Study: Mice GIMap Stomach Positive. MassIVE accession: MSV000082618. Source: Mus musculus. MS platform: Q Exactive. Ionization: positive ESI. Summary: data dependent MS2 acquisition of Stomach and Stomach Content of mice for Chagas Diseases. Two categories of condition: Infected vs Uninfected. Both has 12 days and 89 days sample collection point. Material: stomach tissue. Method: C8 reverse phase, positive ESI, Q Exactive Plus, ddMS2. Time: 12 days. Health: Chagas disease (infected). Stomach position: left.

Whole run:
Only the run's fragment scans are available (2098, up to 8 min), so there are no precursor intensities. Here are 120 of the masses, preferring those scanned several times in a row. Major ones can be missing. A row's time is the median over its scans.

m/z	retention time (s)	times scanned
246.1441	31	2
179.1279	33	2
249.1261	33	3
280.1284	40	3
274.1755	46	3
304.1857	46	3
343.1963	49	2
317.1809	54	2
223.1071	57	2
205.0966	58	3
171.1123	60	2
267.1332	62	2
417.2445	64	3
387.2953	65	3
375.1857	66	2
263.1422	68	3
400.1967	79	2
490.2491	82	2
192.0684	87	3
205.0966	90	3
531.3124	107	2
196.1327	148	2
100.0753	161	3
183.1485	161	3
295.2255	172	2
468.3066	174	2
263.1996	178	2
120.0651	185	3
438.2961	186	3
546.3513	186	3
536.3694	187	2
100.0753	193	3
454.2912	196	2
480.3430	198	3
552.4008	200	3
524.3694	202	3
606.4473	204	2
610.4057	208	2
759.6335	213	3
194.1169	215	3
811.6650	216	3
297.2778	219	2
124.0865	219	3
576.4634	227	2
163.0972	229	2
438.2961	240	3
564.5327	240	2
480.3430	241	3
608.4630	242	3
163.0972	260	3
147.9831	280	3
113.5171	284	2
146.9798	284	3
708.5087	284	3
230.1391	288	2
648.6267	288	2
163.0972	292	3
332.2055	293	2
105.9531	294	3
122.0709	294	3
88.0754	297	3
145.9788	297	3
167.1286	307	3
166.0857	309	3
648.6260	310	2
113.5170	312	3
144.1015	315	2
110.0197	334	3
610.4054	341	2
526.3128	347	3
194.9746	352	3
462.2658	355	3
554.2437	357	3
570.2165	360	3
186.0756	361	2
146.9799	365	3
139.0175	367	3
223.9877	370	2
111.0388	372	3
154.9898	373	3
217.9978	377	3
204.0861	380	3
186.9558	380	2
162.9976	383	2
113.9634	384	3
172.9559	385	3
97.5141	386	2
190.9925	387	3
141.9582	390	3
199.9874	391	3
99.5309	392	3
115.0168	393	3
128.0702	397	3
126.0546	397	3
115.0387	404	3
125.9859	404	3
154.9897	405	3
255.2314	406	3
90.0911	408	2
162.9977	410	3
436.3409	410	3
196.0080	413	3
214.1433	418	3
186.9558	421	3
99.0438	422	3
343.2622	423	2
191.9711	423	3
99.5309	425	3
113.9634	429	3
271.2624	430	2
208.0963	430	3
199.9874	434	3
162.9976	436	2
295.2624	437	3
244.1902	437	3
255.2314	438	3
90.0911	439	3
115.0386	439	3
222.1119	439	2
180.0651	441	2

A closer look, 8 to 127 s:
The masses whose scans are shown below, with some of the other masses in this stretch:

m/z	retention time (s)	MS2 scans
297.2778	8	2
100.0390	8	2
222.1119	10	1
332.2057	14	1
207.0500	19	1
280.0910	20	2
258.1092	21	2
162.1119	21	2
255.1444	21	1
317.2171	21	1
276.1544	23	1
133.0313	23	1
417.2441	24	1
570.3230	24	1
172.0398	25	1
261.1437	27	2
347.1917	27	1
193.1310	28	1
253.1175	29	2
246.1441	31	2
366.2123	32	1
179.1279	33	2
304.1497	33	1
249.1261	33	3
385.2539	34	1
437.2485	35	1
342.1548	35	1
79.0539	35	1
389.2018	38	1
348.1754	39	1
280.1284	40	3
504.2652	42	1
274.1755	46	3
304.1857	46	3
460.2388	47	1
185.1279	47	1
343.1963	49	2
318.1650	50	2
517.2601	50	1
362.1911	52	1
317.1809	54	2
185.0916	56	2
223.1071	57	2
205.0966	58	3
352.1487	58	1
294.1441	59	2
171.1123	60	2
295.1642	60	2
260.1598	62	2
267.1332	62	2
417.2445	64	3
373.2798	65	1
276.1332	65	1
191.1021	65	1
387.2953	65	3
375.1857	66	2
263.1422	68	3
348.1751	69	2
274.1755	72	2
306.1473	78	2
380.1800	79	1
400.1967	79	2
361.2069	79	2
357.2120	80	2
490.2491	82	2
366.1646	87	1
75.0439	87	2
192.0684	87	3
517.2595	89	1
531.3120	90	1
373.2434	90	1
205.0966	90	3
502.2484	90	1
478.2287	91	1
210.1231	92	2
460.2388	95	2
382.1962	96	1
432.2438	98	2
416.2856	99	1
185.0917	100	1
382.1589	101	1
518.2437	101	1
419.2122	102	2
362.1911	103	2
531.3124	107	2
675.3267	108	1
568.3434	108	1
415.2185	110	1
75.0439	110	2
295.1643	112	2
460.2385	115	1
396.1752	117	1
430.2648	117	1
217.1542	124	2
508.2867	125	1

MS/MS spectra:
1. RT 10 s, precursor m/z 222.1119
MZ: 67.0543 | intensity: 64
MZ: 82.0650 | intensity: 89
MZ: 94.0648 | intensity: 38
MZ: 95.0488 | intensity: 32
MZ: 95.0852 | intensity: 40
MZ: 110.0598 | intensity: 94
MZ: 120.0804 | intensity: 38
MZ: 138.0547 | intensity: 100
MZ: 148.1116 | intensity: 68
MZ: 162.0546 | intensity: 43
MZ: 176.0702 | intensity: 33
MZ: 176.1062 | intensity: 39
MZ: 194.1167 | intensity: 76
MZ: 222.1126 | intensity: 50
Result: Composition C12H16NO3+; not identified further.
Peak assignments: 67.0543 = C5H7+ loss of C7H9NO3; 82.0650 = C5H8N+ loss of C7H8O3; 94.0648 = C6H8N+ loss of C6H8O3; 95.0488 = C6H7O+ loss of C6H9NO2; 95.0852 = C7H11+ loss of C5H5NO3; 110.0598 = C6H8NO+ loss of C6H8O2; 120.0804 = C8H10N+ loss of C4H6O3; 138.0547 = C7H8NO2+ loss of C5H8O; 148.1116 = C10H14N+ loss of C2H2O3; 162.0546 = C9H8NO2+ loss of C3H8O; 176.0702 = C10H10NO2+ loss of C2H6O; 176.1062 = C11H14NO+ loss of CH2O2; 194.1167 = C11H16NO2+ loss of CO; 222.1126 = C12H16NO3+ precursor
Chance of each structure for C12H15NO3 [M+H]+: CCC(C)C1C(=O)OCc2ccc(C=O)n21 0.22; CC(C)CC1C(=O)OCc2ccc(C=O)n21 0.12; not listed 0.66

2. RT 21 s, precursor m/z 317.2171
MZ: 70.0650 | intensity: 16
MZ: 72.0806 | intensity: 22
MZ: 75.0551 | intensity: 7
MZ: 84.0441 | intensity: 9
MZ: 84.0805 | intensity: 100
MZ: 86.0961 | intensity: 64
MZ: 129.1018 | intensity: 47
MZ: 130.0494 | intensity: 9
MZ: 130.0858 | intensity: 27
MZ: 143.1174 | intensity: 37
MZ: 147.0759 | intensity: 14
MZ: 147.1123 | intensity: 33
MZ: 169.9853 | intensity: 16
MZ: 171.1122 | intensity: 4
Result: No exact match. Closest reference: isoleucylisoleucyllysine, CCC(C)C(N)C(=O)NC(C(=O)NC(CCCCN)C(=O)O)C(C)CC ([M+H]+ 373.2809), shifted by -56.0626 (-C4H8). (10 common, 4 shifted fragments) Ion C14H29N4O4+, neutral C14H28N4O4. The scaffold is a hypothesis.
Peak assignments: 70.0650 = C4H8N+; 72.0806 = C4H10N+; 84.0441 = C4H6NO+; 84.0805 = C5H10N+; 86.0961 = C5H12N+; 129.1018 = C6H13N2O+ loss of C8H16N2O3; 130.0494 = C5H8NO3+ loss of C9H21N3O; 130.0858 = C6H12NO2+ loss of C8H17N3O2; 143.1174 = C7H15N2O+ loss of C7H14N2O3; 147.1123 = C6H15N2O2+ loss of C8H14N2O2; 171.1122 = C8H15N2O2+ loss of C6H14N2O2

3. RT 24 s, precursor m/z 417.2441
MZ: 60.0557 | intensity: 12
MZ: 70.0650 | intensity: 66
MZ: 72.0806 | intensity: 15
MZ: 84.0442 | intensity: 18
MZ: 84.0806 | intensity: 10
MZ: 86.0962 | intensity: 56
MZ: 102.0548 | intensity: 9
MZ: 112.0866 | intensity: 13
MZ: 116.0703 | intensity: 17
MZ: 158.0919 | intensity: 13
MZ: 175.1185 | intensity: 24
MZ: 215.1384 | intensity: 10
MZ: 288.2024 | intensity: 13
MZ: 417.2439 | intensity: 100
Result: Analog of Pyroglutamylisoleucylarginine (CCC(C)C(NC(=O)C1CCC(=O)N1)C(=O)NC(CCCN=C(N)N)C(=O)O); mass difference +18.0106, +H2O. 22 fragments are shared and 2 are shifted. Ion formula C17H33N6O6+. Suggests water added: a hydrated form, or a less dehydrated ion of the same compound. The scaffold is a hypothesis.
Peak assignments: 70.0650 = C4H8N+; 72.0806 = C4H10N+; 84.0442 = C4H6NO+; 84.0806 = C5H10N+; 86.0962 = C5H12N+; 102.0548 = C4H8NO2+; 112.0866 = C5H10N3+; 116.0703 = C5H10NO2+; 158.0919 = C6H12N3O2+; 175.1185 = C6H15N4O2+; 215.1384 = C10H19N2O3+; 417.2439 = C17H33N6O6+ precursor

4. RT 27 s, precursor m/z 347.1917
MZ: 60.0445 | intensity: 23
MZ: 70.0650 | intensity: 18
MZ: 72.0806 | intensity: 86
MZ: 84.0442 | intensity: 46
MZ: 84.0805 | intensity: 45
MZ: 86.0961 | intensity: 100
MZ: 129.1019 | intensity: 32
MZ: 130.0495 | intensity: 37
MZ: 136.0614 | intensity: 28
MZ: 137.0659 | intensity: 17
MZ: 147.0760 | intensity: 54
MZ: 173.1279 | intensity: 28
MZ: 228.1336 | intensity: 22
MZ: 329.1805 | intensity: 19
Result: C14H27N4O6+; most likely C14H26N4O6 as [M+H]+. No structure assigned. Class: Polypeptides.
Peak assignments: 60.0445 = C2H6NO+; 70.0650 = C4H8N+; 72.0806 = C4H10N+; 84.0442 = C4H6NO+; 84.0805 = C5H10N+; 86.0961 = C5H12N+; 129.1019 = C6H13N2O+; 130.0495 = C5H8NO3+; 147.0760 = C5H11N2O3+; 173.1279 = C8H17N2O2+ loss of C6H10N2O4; 228.1336 = C10H18N3O3+ loss of C4H9NO3; 329.1805 = C14H25N4O5+ loss of H2O

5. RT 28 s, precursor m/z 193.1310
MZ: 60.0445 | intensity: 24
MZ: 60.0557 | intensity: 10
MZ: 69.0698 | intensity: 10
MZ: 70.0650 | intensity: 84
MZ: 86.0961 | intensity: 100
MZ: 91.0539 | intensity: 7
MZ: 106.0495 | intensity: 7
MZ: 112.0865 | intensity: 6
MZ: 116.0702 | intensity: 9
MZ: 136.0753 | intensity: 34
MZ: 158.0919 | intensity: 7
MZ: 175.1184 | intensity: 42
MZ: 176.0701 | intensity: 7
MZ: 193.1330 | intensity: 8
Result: Composition C11H17N2O+; not identified further.
Peak assignments: 60.0445 = C2H6NO+ loss of C9H11N; 69.0698 = C5H9+ loss of C6H8N2O; 70.0650 = C4H8N+ loss of C7H9NO; 86.0961 = C5H12N+ loss of C6H5NO; 91.0539 = C7H7+ loss of C4H10N2O; 136.0753 = C8H10NO+ loss of C3H7N; 193.1330 = C11H17N2O+ precursor

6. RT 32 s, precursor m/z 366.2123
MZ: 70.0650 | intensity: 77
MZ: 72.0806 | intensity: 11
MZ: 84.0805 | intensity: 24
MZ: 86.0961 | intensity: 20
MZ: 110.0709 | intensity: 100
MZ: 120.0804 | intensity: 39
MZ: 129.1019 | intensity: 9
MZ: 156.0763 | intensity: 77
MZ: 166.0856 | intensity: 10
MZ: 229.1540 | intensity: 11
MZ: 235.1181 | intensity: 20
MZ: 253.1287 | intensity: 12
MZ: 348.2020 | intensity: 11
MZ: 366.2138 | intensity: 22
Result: C17H28N5O4+; most likely C17H27N5O4 as [M+H]+. No structure assigned.
Peak assignments: 70.0650 = C4H8N+; 72.0806 = C4H10N+; 84.0805 = C5H10N+; 86.0961 = C5H12N+; 110.0709 = C5H8N3+; 120.0804 = C8H10N+; 129.1019 = C6H13N2O+; 156.0763 = C6H10N3O2+; 166.0856 = C9H12NO2+; 229.1540 = C11H21N2O3+ loss of C6H7N3O; 235.1181 = C11H15N4O2+ loss of C6H13NO2; 253.1287 = C11H17N4O3+ loss of C6H11NO; 348.2020 = C17H26N5O3+ loss of H2O; 366.2138 = C17H28N5O4+ precursor
Chance of each structure for C17H27N5O4 [M+H]+: CC(C)CC(N)C(=O)N1CCCC1C(=O)NC(Cc1cnc[nH]1)C(=O)O 0.49; CCC(C)C(N)C(=O)N1CCCC1C(=O)NC(Cc1cnc[nH]1)C(=O)O 0.06; not listed 0.45

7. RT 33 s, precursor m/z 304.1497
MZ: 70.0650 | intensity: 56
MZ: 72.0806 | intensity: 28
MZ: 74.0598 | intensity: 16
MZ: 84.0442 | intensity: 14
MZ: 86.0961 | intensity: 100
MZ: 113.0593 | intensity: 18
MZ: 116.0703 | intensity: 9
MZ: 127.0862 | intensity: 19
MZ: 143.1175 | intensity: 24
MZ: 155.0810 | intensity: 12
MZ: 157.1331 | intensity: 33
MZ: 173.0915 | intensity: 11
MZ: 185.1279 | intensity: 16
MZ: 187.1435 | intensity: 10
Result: C12H22N3O6+; most likely C12H21N3O6 as [M+H]+. No structure assigned.
Peak assignments: 70.0650 = C4H8N+; 72.0806 = C4H10N+; 74.0598 = C3H8NO+; 84.0442 = C4H6NO+; 86.0961 = C5H12N+; 113.0593 = C6H9O2+ loss of C6H13N3O4; 116.0703 = C5H10NO2+ loss of C7H12N2O4; 127.0862 = C6H11N2O+ loss of C6H11NO5; 143.1175 = C7H15N2O+ loss of C5H7NO5; 155.0810 = C7H11N2O2+ loss of C5H11NO4; 157.1331 = C8H17N2O+ loss of C4H5NO5; 173.0915 = C7H13N2O3+ loss of C5H9NO3; 185.1279 = C9H17N2O2+ loss of C3H5NO4; 187.1435 = C9H19N2O2+ loss of C3H3NO4

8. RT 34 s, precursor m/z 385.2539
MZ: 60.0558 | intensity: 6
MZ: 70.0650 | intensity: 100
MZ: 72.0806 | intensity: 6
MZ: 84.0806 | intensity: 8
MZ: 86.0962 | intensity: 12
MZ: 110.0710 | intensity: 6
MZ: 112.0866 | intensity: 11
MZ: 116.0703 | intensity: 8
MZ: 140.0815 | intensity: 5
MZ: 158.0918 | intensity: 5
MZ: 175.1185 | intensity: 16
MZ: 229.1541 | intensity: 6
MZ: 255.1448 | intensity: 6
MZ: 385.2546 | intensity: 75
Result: C17H33N6O4+; most likely C17H32N6O4 as [M+H]+. No structure assigned. Class: Polypeptides.
Peak assignments: 70.0650 = C4H8N+; 72.0806 = C4H10N+; 84.0806 = C5H10N+; 86.0962 = C5H12N+; 110.0710 = C5H8N3+; 112.0866 = C5H10N3+; 116.0703 = C5H10NO2+; 140.0815 = C6H10N3O+; 158.0918 = C6H12N3O2+; 175.1185 = C6H15N4O2+; 229.1541 = C11H21N2O3+ loss of C6H12N4O; 255.1448 = C11H19N4O3+ loss of C6H14N2O; 385.2546 = C17H33N6O4+ precursor
Chance of each structure for C17H32N6O4 [M+H]+: leucylprolylarginine, CC(C)CC(N)C(=O)N1CCCC1C(=O)NC(CCCN=C(N)N)C(=O)O 0.18; Ile-Pro-Arg, CCC(C)C(N)C(=O)N1CCCC1C(=O)NC(CCCN=C(N)N)C(=O)O 0.12; not listed 0.70

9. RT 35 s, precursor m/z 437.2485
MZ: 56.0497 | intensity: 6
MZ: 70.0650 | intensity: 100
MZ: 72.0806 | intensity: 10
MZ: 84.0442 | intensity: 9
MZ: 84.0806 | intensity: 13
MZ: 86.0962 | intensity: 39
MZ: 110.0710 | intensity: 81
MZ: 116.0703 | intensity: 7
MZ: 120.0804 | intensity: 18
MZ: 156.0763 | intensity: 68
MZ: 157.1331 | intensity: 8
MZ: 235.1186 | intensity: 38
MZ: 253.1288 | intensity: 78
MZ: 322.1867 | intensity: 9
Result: C20H33N6O5+; most likely C20H32N6O5 as [M+H]+. No structure assigned. Class: Polypeptides.
Peak assignments: 56.0497 = C3H6N+; 70.0650 = C4H8N+; 72.0806 = C4H10N+; 84.0442 = C4H6NO+; 84.0806 = C5H10N+; 86.0962 = C5H12N+; 110.0710 = C5H8N3+; 116.0703 = C5H10NO2+; 120.0804 = C8H10N+; 156.0763 = C6H10N3O2+; 157.1331 = C8H17N2O+; 235.1186 = C11H15N4O2+; 253.1288 = C11H17N4O3+ loss of C9H16N2O2; 322.1867 = C15H24N5O3+ loss of C5H9NO2
Chance of each structure for C20H32N6O5 [M+H]+: CCC(C)C(NC(=O)C(C)N)C(=O)N1CCCC1C(=O)NC(Cc1cnc[nH]1)C(=O)O (in silico) 0.08; CC(C)CC(NC(=O)C(C)N)C(=O)N1CCCC1C(=O)NC(Cc1cnc[nH]1)C(=O)O (in silico) 0.07; not listed 0.85

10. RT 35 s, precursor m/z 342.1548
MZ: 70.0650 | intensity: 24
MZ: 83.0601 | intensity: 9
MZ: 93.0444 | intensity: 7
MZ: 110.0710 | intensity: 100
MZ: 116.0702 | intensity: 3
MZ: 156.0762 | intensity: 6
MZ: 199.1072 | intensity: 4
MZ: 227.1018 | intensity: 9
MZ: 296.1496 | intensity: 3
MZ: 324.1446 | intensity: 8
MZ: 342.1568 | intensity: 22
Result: Tentative: His Trp from METLIN (C17H19N5O3, [M+H]+), NC(Cc1c[nH]cn1)C(=O)NC(Cc1c[nH]c2ccccc12)C(=O)O, or a close isomer. Belongs to Carboxylic acids and derivatives.
Peak assignments: 83.0601 = C4H7N2+; 110.0710 = C5H8N3+; 156.0762 = C6H10N3O2+ loss of C11H10N2O; 296.1496 = C16H18N5O+ loss of CH2O2; 324.1446 = C17H18N5O2+ loss of H2O; 342.1568 = C17H20N5O3+ precursor

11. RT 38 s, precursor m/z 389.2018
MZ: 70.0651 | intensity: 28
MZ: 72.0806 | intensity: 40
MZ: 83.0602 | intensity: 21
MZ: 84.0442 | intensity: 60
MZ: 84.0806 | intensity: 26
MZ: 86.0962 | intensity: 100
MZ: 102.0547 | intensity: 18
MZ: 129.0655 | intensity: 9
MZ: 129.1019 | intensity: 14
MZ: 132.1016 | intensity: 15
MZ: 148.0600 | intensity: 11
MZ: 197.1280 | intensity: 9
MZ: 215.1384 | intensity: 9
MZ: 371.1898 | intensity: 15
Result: C16H29N4O7+; most likely C16H28N4O7 as [M+H]+. No structure assigned.
Peak assignments: 70.0651 = C4H8N+; 72.0806 = C4H10N+; 83.0602 = C4H7N2+; 84.0442 = C4H6NO+; 84.0806 = C5H10N+; 86.0962 = C5H12N+; 102.0547 = C4H8NO2+; 129.0655 = C5H9N2O2+; 129.1019 = C6H13N2O+; 132.1016 = C6H14NO2+; 148.0600 = C5H10NO4+; 197.1280 = C10H17N2O2+ loss of C6H12N2O5; 215.1384 = C10H19N2O3+ loss of C6H10N2O4

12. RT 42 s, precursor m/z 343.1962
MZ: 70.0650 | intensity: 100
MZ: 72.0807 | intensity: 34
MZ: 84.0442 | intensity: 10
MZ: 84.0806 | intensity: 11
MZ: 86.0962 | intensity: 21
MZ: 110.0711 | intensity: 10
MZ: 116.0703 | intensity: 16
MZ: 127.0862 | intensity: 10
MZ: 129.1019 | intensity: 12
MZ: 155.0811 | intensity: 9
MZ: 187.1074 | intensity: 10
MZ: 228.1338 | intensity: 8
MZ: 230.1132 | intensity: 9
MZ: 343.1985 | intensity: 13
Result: Tentatively Leu-Asn-Pro, CC(C)CC(N)C(=O)NC(CC(N)=O)C(=O)N1CCCC1C(=O)O or a related isomer (C15H26N4O5, [M+H]+).
Peak assignments: 70.0650 = C4H8N+; 72.0807 = C4H10N+; 84.0442 = C4H6NO+; 84.0806 = C5H10N+; 86.0962 = C5H12N+; 110.0711 = C5H8N3+; 116.0703 = C5H10NO2+; 127.0862 = C6H11N2O+; 129.1019 = C6H13N2O+; 155.0811 = C7H11N2O2+ loss of C8H16N2O3; 187.1074 = C8H15N2O3+ loss of C7H12N2O2; 228.1338 = C10H18N3O3+ loss of C5H9NO2; 230.1132 = C9H16N3O4+ loss of C6H11NO; 343.1985 = C15H27N4O5+ precursor
Chance of each structure for C15H26N4O5 [M+H]+: Leu-Asn-Pro, CC(C)CC(N)C(=O)NC(CC(N)=O)C(=O)N1CCCC1C(=O)O 0.06; Gln-Val-Pro, CC(C)C(NC(=O)C(N)CCC(N)=O)C(=O)N1CCCC1C(=O)O 0.04; Asn-Ile-Pro, CCC(C)C(NC(=O)C(N)CC(N)=O)C(=O)N1CCCC1C(=O)O 0.04; not listed 0.86

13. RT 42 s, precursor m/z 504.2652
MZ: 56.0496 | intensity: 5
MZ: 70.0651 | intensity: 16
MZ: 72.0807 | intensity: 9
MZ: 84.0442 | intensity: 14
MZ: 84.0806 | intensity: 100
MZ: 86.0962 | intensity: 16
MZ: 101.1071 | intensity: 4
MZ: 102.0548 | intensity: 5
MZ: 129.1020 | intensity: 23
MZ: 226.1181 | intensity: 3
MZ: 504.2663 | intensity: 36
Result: Composition C21H38N5O9+; not identified further. Class: Polypeptides.
Peak assignments: 56.0496 = C3H6N+; 70.0651 = C4H8N+; 72.0807 = C4H10N+; 84.0442 = C4H6NO+; 84.0806 = C5H10N+; 86.0962 = C5H12N+; 102.0548 = C4H8NO2+; 129.1020 = C6H13N2O+; 504.2663 = C21H38N5O9+ precursor

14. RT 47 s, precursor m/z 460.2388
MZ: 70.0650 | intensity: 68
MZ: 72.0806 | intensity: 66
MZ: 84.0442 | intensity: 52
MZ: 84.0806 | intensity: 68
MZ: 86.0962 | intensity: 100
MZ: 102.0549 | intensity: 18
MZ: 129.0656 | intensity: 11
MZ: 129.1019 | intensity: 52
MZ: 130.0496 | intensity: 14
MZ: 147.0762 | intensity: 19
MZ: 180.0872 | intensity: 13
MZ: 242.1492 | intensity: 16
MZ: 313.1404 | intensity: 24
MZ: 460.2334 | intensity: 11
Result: C19H34N5O8+; most likely C19H33N5O8 as [M+H]+. No structure assigned.
Peak assignments: 70.0650 = C4H8N+; 72.0806 = C4H10N+; 84.0442 = C4H6NO+; 84.0806 = C5H10N+; 86.0962 = C5H12N+; 102.0549 = C4H8NO2+; 129.0656 = C5H9N2O2+; 129.1019 = C6H13N2O+; 130.0496 = C5H8NO3+; 147.0762 = C5H11N2O3+; 180.0872 = C7H10N5O+; 242.1492 = C11H20N3O3+; 313.1404 = C17H19N3O3+•

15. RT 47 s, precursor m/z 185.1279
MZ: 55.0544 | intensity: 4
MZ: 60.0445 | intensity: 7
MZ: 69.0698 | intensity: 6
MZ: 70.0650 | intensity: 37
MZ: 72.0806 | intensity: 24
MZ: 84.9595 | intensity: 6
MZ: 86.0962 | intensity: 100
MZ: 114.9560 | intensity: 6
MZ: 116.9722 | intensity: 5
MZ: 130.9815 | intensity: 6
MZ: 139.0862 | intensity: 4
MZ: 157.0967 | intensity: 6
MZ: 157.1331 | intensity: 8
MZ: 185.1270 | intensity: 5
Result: Composition C9H17N2O2+; not identified further. Class: Carboxylic acids and derivatives.
Peak assignments: 55.0544 = C4H7+ loss of C5H10N2O2; 60.0445 = C2H6NO+ loss of C7H11NO; 69.0698 = C5H9+ loss of C4H8N2O2; 70.0650 = C4H8N+ loss of C5H9NO2; 72.0806 = C4H10N+ loss of C5H7NO2; 86.0962 = C5H12N+ loss of C4H5NO2; 139.0862 = C7H11N2O+ loss of C2H6O; 157.0967 = C7H13N2O2+ loss of C2H4; 157.1331 = C8H17N2O+ loss of CO; 185.1270 = C9H17N2O2+ precursor
Chance of each structure for C9H16N2O2 [M+H]+: 3-methyl-6-(2-methylpropyl)piperazine-2,5-dione, CC(C)CC1NC(=O)C(C)NC1=O 0.07; 3-[(2S)-Butan-2-yl]-6-methylpiperazine-2,5-dione, CCC(C)C1NC(=O)C(C)NC1=O 0.04; not listed 0.89

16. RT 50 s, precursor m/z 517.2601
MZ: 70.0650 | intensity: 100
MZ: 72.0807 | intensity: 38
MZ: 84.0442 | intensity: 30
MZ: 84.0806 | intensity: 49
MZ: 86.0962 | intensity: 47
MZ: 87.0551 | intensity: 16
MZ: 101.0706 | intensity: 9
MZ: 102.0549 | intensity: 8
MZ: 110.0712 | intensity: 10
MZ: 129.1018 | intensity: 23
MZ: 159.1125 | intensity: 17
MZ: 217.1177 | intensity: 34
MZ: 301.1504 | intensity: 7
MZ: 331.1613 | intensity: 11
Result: C21H37N6O9+; most likely C21H36N6O9 as [M+H]+. No structure assigned. Class: Polypeptides.
Peak assignments: 70.0650 = C4H8N+; 72.0807 = C4H10N+; 84.0442 = C4H6NO+; 84.0806 = C5H10N+; 86.0962 = C5H12N+; 87.0551 = C3H7N2O+; 101.0706 = C4H9N2O+; 102.0549 = C4H8NO2+; 110.0712 = C5H8N3+; 129.1018 = C6H13N2O+; 159.1125 = C7H15N2O2+; 217.1177 = C9H17N2O4+; 301.1504 = C12H21N4O5+
Chance of each structure for C21H36N6O9 [M+H]+: CC(C)C(NC(=O)C(N)CO)C(=O)NC(CC(N)=O)C(=O)N1CCCC1C(=O)NC(C(=O)O)C(C)O (in silico) 0.14; not listed 0.86

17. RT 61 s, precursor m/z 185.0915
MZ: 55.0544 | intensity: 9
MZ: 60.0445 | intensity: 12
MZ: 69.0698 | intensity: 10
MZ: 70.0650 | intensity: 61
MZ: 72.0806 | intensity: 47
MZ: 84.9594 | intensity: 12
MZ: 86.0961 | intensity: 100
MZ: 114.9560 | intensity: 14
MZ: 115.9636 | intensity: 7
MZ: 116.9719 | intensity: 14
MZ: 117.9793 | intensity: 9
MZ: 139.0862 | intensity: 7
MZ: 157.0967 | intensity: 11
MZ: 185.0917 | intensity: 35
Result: Composition C8H13N2O3+; not identified further.
Peak assignments: 55.0544 = C4H7+ loss of C4H6N2O3; 60.0445 = C2H6NO+ loss of C6H7NO2; 69.0698 = C5H9+ loss of C3H4N2O3; 70.0650 = C4H8N+ loss of C4H5NO3; 72.0806 = C4H10N+ loss of C4H3NO3; 86.0961 = C5H12N+ loss of C3HNO3; 139.0862 = C7H11N2O+ loss of CH2O2; 157.0967 = C7H13N2O2+ loss of CO; 185.0917 = C8H13N2O3+ precursor
Chance of each structure for C8H12N2O3 [M+H]+: O=C1NC(CO)C(=O)N2CCCC12 0.18; not listed 0.82

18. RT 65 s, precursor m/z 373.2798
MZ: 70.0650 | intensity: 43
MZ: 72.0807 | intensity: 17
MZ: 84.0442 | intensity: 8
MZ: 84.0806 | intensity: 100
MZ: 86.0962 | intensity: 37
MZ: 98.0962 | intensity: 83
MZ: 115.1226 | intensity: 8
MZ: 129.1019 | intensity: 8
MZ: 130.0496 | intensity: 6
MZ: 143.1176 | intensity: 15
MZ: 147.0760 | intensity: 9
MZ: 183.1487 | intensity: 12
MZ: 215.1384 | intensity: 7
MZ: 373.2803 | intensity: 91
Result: C18H37N4O4+; most likely C18H36N4O4 as [M+H]+. No structure assigned.
Peak assignments: 70.0650 = C4H8N+; 72.0807 = C4H10N+; 84.0442 = C4H6NO+; 84.0806 = C5H10N+; 86.0962 = C5H12N+; 98.0962 = C6H12N+; 115.1226 = C6H15N2+; 129.1019 = C6H13N2O+; 130.0496 = C5H8NO3+; 143.1176 = C7H15N2O+; 147.0760 = C5H11N2O3+; 183.1487 = C10H19N2O+ loss of C8H18N2O3; 215.1384 = C10H19N2O3+ loss of C8H18N2O; 373.2803 = C18H37N4O4+ precursor

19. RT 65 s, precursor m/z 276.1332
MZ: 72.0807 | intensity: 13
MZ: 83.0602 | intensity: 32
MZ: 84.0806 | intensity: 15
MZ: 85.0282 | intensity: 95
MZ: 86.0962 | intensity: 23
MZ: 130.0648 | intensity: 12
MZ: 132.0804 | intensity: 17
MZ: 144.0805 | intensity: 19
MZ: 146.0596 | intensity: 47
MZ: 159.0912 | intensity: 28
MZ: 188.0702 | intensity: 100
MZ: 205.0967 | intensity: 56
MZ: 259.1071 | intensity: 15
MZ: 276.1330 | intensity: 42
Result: Composition C14H18N3O3+; not identified further. Class: Carboxylic acids and derivatives.
Peak assignments: 72.0807 = C4H10N+; 83.0602 = C4H7N2+ loss of C10H11NO3; 84.0806 = C5H10N+ loss of C9H8N2O3; 85.0282 = C4H5O2+ loss of C10H13N3O; 86.0962 = C5H12N+ loss of C9H6N2O3; 130.0648 = C9H8N+ loss of C5H10N2O3; 132.0804 = C9H10N+ loss of C5H8N2O3; 144.0805 = C10H10N+ loss of C4H8N2O3; 146.0596 = C9H8NO+ loss of C5H10N2O2; 159.0912 = C10H11N2+ loss of C4H7NO3; 188.0702 = C11H10NO2+ loss of C3H8N2O; 205.0967 = C11H13N2O2+ loss of C3H5NO; 259.1071 = C14H15N2O3+ loss of NH3; 276.1330 = C14H18N3O3+ precursor

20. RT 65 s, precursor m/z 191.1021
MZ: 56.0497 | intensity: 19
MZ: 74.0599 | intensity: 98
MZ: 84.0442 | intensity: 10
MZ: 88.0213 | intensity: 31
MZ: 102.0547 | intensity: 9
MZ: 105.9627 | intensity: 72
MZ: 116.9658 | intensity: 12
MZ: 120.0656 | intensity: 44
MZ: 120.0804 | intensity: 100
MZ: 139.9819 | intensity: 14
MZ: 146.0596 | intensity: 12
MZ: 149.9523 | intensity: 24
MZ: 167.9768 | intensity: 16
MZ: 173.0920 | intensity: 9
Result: C7H15N2O4+; most likely C7H14N2O4 as [M+H]+. No structure assigned. Much of the strong signal is not assigned to this ion.

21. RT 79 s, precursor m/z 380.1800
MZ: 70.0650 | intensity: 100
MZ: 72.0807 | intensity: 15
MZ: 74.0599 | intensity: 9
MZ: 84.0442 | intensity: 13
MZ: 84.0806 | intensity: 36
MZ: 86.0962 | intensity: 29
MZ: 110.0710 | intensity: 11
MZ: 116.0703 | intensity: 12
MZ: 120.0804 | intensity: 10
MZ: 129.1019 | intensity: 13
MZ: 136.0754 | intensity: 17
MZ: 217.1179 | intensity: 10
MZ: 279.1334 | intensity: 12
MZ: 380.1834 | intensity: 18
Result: C18H26N3O6+; most likely C18H25N3O6 as [M+H]+. No structure assigned.
Peak assignments: 70.0650 = C4H8N+; 72.0807 = C4H10N+; 74.0599 = C3H8NO+; 84.0442 = C4H6NO+; 84.0806 = C5H10N+; 86.0962 = C5H12N+; 110.0710 = C5H8N3+; 116.0703 = C5H10NO2+; 120.0804 = C8H10N+; 129.1019 = C6H13N2O+; 136.0754 = C8H10NO+; 217.1179 = C9H17N2O4+ loss of C9H9NO2; 279.1334 = C14H19N2O4+ loss of C4H7NO2; 380.1834 = C18H26N3O6+ precursor
Chance of each structure for C18H25N3O6 [M+H]+: Tyr-Pro-Thr, CC(O)C(NC(=O)C1CCCN1C(=O)C(N)Cc1ccc(O)cc1)C(=O)O 0.49; Thr-Pro-Tyr, CC(O)C(N)C(=O)N1CCCC1C(=O)NC(Cc1ccc(O)cc1)C(=O)O 0.04; not listed 0.47

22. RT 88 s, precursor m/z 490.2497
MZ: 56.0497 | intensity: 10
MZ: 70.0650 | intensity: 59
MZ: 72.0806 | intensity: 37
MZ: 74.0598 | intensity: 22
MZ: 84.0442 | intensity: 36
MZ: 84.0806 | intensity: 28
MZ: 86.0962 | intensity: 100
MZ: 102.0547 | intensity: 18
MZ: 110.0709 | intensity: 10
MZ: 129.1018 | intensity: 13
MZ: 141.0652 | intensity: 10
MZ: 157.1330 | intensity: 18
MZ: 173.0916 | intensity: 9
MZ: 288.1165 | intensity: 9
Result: C20H36N5O9+; most likely C20H35N5O9 as [M+H]+. No structure assigned.
Peak assignments: 56.0497 = C3H6N+; 70.0650 = C4H8N+; 72.0806 = C4H10N+; 74.0598 = C3H8NO+; 84.0442 = C4H6NO+; 84.0806 = C5H10N+; 86.0962 = C5H12N+; 102.0547 = C4H8NO2+; 110.0709 = C5H8N3+; 129.1018 = C6H13N2O+; 141.0652 = C6H9N2O2+; 157.1330 = C8H17N2O+; 173.0916 = C7H13N2O3+

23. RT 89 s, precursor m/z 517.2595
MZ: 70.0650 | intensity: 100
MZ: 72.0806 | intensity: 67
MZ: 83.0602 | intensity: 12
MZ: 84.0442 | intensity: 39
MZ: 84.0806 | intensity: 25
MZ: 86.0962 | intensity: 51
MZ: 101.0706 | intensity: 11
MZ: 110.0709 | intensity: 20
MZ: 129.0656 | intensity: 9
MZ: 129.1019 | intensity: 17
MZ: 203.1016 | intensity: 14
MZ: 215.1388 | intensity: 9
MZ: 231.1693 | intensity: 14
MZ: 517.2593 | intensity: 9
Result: Tentative composition C21H37N6O9+.
Peak assignments: 70.0650 = C4H8N+; 72.0806 = C4H10N+; 83.0602 = C4H7N2+; 84.0442 = C4H6NO+; 84.0806 = C5H10N+; 86.0962 = C5H12N+; 101.0706 = C4H9N2O+; 110.0709 = C5H8N3+; 129.0656 = C5H9N2O2+; 129.1019 = C6H13N2O+; 203.1016 = C8H15N2O4+; 215.1388 = C10H19N2O3+; 231.1693 = C11H23N2O3+; 517.2593 = C21H37N6O9+ precursor

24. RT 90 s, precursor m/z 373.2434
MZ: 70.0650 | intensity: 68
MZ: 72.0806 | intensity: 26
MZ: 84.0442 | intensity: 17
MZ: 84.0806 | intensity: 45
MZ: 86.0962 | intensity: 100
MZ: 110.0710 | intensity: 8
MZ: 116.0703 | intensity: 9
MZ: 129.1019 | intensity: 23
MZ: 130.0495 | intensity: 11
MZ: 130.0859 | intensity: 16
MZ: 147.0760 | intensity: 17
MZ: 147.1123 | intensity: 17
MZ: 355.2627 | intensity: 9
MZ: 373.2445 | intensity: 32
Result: C17H33N4O5+; most likely C17H32N4O5 as [M+H]+. No structure assigned. Class: Polypeptides.
Peak assignments: 70.0650 = C4H8N+; 72.0806 = C4H10N+; 84.0442 = C4H6NO+; 84.0806 = C5H10N+; 86.0962 = C5H12N+; 110.0710 = C5H8N3+; 116.0703 = C5H10NO2+; 129.1019 = C6H13N2O+; 130.0495 = C5H8NO3+; 130.0859 = C6H12NO2+; 147.0760 = C5H11N2O3+; 147.1123 = C6H15N2O2+; 373.2445 = C17H33N4O5+ precursor

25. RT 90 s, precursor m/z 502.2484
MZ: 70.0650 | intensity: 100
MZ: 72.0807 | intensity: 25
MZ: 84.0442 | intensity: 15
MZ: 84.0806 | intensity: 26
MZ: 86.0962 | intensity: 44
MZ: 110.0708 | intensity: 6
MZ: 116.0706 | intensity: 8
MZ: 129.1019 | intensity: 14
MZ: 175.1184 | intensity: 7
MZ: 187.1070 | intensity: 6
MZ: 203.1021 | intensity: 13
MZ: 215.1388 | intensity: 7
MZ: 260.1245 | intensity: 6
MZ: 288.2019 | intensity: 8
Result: C21H36N5O9+; most likely C21H35N5O9 as [M+H]+. No structure assigned.
Peak assignments: 70.0650 = C4H8N+; 72.0807 = C4H10N+; 84.0442 = C4H6NO+; 84.0806 = C5H10N+; 86.0962 = C5H12N+; 110.0708 = C5H8N3+; 116.0706 = C5H10NO2+; 129.1019 = C6H13N2O+; 175.1184 = C6H15N4O2+; 187.1070 = C8H15N2O3+; 203.1021 = C8H15N2O4+; 215.1388 = C10H19N2O3+; 288.2019 = C12H26N5O3+

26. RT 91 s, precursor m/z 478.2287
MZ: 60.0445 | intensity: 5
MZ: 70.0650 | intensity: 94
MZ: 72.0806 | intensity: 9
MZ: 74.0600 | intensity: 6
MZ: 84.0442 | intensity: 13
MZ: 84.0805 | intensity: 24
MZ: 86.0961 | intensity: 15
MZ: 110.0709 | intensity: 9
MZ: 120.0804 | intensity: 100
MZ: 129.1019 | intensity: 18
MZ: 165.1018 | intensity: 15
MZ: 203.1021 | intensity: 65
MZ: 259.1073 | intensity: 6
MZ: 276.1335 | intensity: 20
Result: C22H32N5O7+; most likely C22H31N5O7 as [M+H]+. No structure assigned. Class: Polypeptides.
Peak assignments: 60.0445 = C2H6NO+; 70.0650 = C4H8N+; 72.0806 = C4H10N+; 74.0600 = C3H8NO+; 84.0442 = C4H6NO+; 84.0805 = C5H10N+; 86.0961 = C5H12N+; 110.0709 = C5H8N3+; 120.0804 = C8H10N+; 129.1019 = C6H13N2O+; 165.1018 = C9H13N2O+; 203.1021 = C8H15N2O4+; 259.1073 = C14H15N2O3+; 276.1335 = C14H18N3O3+
Chance of each structure for C22H31N5O7 [M+H]+: NC(=O)CCC(NC(=O)C(N)Cc1ccccc1)C(=O)N1CCCC1C(=O)NC(CO)C(=O)O (in silico) 0.21; not listed 0.79

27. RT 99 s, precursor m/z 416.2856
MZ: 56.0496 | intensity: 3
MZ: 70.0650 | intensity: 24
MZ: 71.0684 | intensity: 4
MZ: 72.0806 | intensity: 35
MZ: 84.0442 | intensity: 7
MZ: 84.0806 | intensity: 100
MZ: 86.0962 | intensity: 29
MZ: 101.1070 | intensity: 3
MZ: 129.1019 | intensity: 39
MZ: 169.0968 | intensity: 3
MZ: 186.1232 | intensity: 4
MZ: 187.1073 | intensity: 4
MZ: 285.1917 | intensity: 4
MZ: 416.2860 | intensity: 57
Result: C19H38N5O5+; most likely C19H37N5O5 as [M+H]+. No structure assigned. Class: Polypeptides.
Peak assignments: 70.0650 = C4H8N+; 72.0806 = C4H10N+; 84.0442 = C4H6NO+; 84.0806 = C5H10N+; 86.0962 = C5H12N+; 129.1019 = C6H13N2O+; 186.1232 = C8H16N3O2+; 416.2860 = C19H38N5O5+ precursor

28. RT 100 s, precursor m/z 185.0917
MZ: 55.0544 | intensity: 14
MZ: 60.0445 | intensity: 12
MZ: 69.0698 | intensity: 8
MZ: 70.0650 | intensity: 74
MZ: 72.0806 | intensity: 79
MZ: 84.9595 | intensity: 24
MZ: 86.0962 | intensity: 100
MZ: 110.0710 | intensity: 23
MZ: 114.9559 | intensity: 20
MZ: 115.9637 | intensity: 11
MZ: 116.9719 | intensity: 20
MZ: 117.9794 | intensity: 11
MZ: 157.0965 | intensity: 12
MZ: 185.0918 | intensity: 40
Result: Composition C8H13N2O3+; not identified further.
Peak assignments: 55.0544 = C4H7+ loss of C4H6N2O3; 60.0445 = C2H6NO+ loss of C6H7NO2; 69.0698 = C5H9+ loss of C3H4N2O3; 70.0650 = C4H8N+ loss of C4H5NO3; 72.0806 = C4H10N+ loss of C4H3NO3; 86.0962 = C5H12N+ loss of C3HNO3; 157.0965 = C7H13N2O2+ loss of CO; 185.0918 = C8H13N2O3+ precursor
Chance of each structure for C8H12N2O3 [M+H]+: O=C1NC(CO)C(=O)N2CCCC12 0.17; not listed 0.83

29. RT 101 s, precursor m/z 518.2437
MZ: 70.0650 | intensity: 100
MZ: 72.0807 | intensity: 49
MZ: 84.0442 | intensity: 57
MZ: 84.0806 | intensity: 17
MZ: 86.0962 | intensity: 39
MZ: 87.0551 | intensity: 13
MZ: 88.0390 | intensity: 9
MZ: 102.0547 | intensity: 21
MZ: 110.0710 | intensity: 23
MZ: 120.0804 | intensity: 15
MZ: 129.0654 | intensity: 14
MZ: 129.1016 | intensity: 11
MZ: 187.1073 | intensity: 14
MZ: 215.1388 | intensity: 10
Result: C21H36N5O10+; most likely C21H35N5O10 as [M+H]+. No structure assigned.
Peak assignments: 70.0650 = C4H8N+; 72.0807 = C4H10N+; 84.0442 = C4H6NO+; 84.0806 = C5H10N+; 86.0962 = C5H12N+; 87.0551 = C3H7N2O+; 88.0390 = C3H6NO2+; 102.0547 = C4H8NO2+; 110.0710 = C5H8N3+; 120.0804 = C8H10N+; 129.0654 = C5H9N2O2+; 129.1016 = C6H13N2O+; 187.1073 = C8H15N2O3+; 215.1388 = C10H19N2O3+

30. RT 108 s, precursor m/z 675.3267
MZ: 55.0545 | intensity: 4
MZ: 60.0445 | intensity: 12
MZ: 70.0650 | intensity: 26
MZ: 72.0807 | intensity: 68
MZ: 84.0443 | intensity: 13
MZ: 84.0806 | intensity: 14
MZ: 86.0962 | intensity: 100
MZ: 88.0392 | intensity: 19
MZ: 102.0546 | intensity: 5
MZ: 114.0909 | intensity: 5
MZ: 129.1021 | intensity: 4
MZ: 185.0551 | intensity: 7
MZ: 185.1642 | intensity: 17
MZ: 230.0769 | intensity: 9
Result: Candidate ion formulas, none certain: C26H51N4O16+, score 0.10. Low-mass fragments fit 88.0392 C3H6NO2+, 86.0962 C5H12N+, 84.0806 C5H10N+, 84.0443 C4H6NO+, 72.0807 C4H10N+, 70.0650 C4H8N+, 60.0445 C2H6NO+. Often a marker: 86.0962 (leucine or isoleucine immonium), 70.0650 (proline immonium); isomers are possible.

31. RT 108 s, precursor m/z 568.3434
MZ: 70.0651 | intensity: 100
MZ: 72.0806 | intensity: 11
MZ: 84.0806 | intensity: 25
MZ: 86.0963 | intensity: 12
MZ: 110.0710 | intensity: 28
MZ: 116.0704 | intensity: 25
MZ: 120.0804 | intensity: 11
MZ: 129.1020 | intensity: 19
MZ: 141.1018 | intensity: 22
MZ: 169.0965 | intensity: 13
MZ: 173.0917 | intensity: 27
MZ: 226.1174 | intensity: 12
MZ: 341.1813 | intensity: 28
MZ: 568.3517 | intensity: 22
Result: Low-mass fragments fit 173.0917 C7H13N2O3+, 169.0965 C8H13N2O2+, 141.1018 C7H13N2O+, 129.1020 C6H13N2O+, 120.0804 C8H10N+, 116.0704 C5H10NO2+, 110.0710 C5H8N3+, 86.0963 C5H12N+, 84.0806 C5H10N+, 72.0806 C4H10N+, 70.0651 C4H8N+. Often a marker: 110.0710 (histidine immonium), 84.0806 (lysine or pipecolate immonium), 70.0651 (proline immonium); isomers are possible.

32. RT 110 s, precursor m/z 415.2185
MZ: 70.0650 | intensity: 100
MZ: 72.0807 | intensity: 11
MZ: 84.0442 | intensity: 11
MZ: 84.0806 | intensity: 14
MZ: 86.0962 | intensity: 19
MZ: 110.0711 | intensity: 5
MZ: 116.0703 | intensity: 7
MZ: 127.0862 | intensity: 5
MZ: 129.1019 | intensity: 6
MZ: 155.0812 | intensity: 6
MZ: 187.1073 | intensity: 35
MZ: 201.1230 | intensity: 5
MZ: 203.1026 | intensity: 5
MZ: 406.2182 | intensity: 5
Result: C18H31N4O7+; most likely C18H30N4O7 as [M+H]+. No structure assigned.
Peak assignments: 70.0650 = C4H8N+; 72.0807 = C4H10N+; 84.0442 = C4H6NO+; 84.0806 = C5H10N+; 86.0962 = C5H12N+; 110.0711 = C5H8N3+; 116.0703 = C5H10NO2+; 127.0862 = C6H11N2O+; 129.1019 = C6H13N2O+; 155.0812 = C7H11N2O2+; 187.1073 = C8H15N2O3+; 201.1230 = C9H17N2O3+; 203.1026 = C8H15N2O4+

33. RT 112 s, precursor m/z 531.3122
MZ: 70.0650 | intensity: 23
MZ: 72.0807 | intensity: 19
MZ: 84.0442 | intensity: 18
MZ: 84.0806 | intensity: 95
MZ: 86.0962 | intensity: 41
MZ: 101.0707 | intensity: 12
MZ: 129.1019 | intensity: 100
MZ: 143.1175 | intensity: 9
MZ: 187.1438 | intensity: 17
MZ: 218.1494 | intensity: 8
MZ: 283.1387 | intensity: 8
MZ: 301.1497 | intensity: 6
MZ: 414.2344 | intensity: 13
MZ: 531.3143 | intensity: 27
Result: C23H43N6O8+; most likely C23H42N6O8 as [M+H]+. No structure assigned.
Peak assignments: 70.0650 = C4H8N+; 72.0807 = C4H10N+; 84.0442 = C4H6NO+; 84.0806 = C5H10N+; 86.0962 = C5H12N+; 101.0707 = C4H9N2O+; 129.1019 = C6H13N2O+; 143.1175 = C7H15N2O+; 187.1438 = C9H19N2O2+; 218.1494 = C9H20N3O3+; 301.1497 = C12H21N4O5+; 414.2344 = C18H32N5O6+ loss of C5H11NO2; 531.3143 = C23H43N6O8+ precursor

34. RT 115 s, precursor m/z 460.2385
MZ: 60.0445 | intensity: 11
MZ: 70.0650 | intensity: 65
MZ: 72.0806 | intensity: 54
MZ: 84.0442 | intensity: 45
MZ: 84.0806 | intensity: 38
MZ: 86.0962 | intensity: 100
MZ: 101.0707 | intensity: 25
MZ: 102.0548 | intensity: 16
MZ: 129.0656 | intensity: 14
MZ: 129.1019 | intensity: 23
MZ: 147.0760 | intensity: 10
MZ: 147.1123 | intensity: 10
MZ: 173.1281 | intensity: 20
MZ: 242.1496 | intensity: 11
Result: C19H34N5O8+; most likely C19H33N5O8 as [M+H]+. No structure assigned.
Peak assignments: 60.0445 = C2H6NO+; 70.0650 = C4H8N+; 72.0806 = C4H10N+; 84.0442 = C4H6NO+; 84.0806 = C5H10N+; 86.0962 = C5H12N+; 101.0707 = C4H9N2O+; 102.0548 = C4H8NO2+; 129.0656 = C5H9N2O2+; 129.1019 = C6H13N2O+; 147.0760 = C5H11N2O3+; 147.1123 = C6H15N2O2+; 173.1281 = C8H17N2O2+; 242.1496 = C11H20N3O3+

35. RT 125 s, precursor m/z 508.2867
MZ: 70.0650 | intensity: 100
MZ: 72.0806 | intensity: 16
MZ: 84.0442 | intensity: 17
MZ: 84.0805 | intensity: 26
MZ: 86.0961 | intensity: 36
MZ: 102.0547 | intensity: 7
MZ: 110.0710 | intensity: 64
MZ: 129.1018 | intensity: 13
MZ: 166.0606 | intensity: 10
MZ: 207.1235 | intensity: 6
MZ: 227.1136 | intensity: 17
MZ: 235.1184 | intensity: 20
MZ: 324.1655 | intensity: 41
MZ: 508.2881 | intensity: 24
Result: C23H38N7O6+; most likely C23H37N7O6 as [M+H]+. No structure assigned. Class: Polypeptides.
Peak assignments: 70.0650 = C4H8N+; 72.0806 = C4H10N+; 84.0442 = C4H6NO+; 84.0805 = C5H10N+; 86.0961 = C5H12N+; 102.0547 = C4H8NO2+; 110.0710 = C5H8N3+; 129.1018 = C6H13N2O+; 166.0606 = C7H8N3O2+; 207.1235 = C10H15N4O+; 227.1136 = C9H15N4O3+; 235.1184 = C11H15N4O2+; 324.1655 = C14H22N5O4+ loss of C9H16N2O2; 508.2881 = C23H38N7O6+ precursor

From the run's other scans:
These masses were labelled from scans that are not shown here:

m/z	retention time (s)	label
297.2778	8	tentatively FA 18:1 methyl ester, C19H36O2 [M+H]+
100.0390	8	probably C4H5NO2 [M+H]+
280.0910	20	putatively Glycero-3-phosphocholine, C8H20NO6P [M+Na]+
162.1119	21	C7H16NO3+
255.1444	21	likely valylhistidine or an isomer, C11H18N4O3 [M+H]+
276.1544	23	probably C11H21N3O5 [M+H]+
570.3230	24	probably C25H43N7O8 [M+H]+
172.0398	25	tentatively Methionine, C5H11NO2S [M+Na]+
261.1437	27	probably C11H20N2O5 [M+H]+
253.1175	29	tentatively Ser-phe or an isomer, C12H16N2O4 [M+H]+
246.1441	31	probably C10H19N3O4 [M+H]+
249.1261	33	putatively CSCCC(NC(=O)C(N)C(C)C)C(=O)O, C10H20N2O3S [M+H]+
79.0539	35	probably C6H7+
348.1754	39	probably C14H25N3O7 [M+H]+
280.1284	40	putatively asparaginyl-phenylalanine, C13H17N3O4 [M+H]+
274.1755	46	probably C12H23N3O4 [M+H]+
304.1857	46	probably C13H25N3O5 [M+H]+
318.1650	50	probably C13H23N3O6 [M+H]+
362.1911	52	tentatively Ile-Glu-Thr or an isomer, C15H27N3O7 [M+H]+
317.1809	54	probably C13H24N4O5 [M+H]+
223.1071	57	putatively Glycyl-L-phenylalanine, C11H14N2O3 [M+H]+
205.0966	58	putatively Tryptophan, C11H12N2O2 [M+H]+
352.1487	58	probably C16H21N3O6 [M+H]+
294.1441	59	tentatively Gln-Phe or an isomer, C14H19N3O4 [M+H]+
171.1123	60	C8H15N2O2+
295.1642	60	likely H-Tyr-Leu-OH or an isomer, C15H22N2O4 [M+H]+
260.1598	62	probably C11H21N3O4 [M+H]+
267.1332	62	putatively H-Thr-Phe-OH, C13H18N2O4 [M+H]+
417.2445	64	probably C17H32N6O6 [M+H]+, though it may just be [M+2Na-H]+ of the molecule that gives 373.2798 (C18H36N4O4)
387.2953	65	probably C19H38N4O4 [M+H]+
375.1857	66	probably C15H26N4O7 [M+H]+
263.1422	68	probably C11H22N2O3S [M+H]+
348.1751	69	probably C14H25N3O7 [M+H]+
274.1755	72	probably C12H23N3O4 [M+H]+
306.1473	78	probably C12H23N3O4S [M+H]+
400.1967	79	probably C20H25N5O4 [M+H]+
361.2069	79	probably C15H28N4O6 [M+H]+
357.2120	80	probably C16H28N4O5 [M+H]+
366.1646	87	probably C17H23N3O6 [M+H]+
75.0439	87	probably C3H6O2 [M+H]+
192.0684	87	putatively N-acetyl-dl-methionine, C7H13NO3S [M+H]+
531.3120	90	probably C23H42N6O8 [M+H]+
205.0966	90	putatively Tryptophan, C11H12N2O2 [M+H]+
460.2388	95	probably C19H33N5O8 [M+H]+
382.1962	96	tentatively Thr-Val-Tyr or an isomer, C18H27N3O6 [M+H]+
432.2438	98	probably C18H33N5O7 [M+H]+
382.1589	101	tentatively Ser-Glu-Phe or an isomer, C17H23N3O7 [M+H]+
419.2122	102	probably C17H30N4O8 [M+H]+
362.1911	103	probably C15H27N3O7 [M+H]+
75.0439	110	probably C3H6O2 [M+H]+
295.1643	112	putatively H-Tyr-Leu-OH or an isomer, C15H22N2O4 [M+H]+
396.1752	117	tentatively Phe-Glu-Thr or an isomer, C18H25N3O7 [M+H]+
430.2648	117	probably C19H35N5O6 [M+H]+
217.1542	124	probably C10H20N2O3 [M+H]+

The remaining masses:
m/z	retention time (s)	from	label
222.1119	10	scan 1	C12H16NO3+
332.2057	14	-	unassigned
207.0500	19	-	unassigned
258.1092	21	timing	probably [M+H]+ of the molecule that gives 280.0910 (putatively Glycero-3-phosphocholine)
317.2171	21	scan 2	probably C14H28N4O4 [M+H]+
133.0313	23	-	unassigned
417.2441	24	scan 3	C17H33N6O6+
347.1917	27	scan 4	probably C14H26N4O6 [M+H]+
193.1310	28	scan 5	C11H17N2O+
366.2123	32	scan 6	probably C17H27N5O4 [M+H]+
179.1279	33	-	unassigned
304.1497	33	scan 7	probably C12H21N3O6 [M+H]+
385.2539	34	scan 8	probably C17H32N6O4 [M+H]+
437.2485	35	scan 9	probably C20H32N6O5 [M+H]+
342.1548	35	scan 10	tentatively His Trp from METLIN or an isomer, C17H19N5O3 [M+H]+
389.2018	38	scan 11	probably C16H28N4O7 [M+H]+
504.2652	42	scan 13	C21H38N5O9+
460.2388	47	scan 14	probably C19H33N5O8 [M+H]+
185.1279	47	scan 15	C9H17N2O2+
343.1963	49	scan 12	tentatively Leu-Asn-Pro or an isomer, C15H26N4O5 [M+H]+
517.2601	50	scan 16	probably C21H36N6O9 [M+H]+
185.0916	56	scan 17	C8H13N2O3+
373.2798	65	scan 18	probably C18H36N4O4 [M+H]+
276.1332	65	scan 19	C14H18N3O3+
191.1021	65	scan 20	probably C7H14N2O4 [M+H]+ (the spectrum may be mixed)
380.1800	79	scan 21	probably C18H25N3O6 [M+H]+
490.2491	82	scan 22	probably C20H35N5O9 [M+H]+
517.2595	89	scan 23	tentatively C21H37N6O9+
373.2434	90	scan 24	probably C17H32N4O5 [M+H]+
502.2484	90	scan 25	probably C21H35N5O9 [M+H]+
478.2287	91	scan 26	probably C22H31N5O7 [M+H]+
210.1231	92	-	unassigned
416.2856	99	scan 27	probably C19H37N5O5 [M+H]+
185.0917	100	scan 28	C8H13N2O3+
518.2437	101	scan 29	probably C21H35N5O10 [M+H]+
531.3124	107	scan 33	probably C23H42N6O8 [M+H]+
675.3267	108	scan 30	unassigned
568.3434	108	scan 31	unassigned
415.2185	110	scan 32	probably C18H30N4O7 [M+H]+
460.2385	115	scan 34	probably C19H33N5O8 [M+H]+
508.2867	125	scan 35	probably C23H37N7O6 [M+H]+

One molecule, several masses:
- At 20 s, 2 masses probably come from one molecule, putatively Glycero-3-phosphocholine (C8H20NO6P): 280.0910 [M+Na]+ and 258.1092 [M+H]+.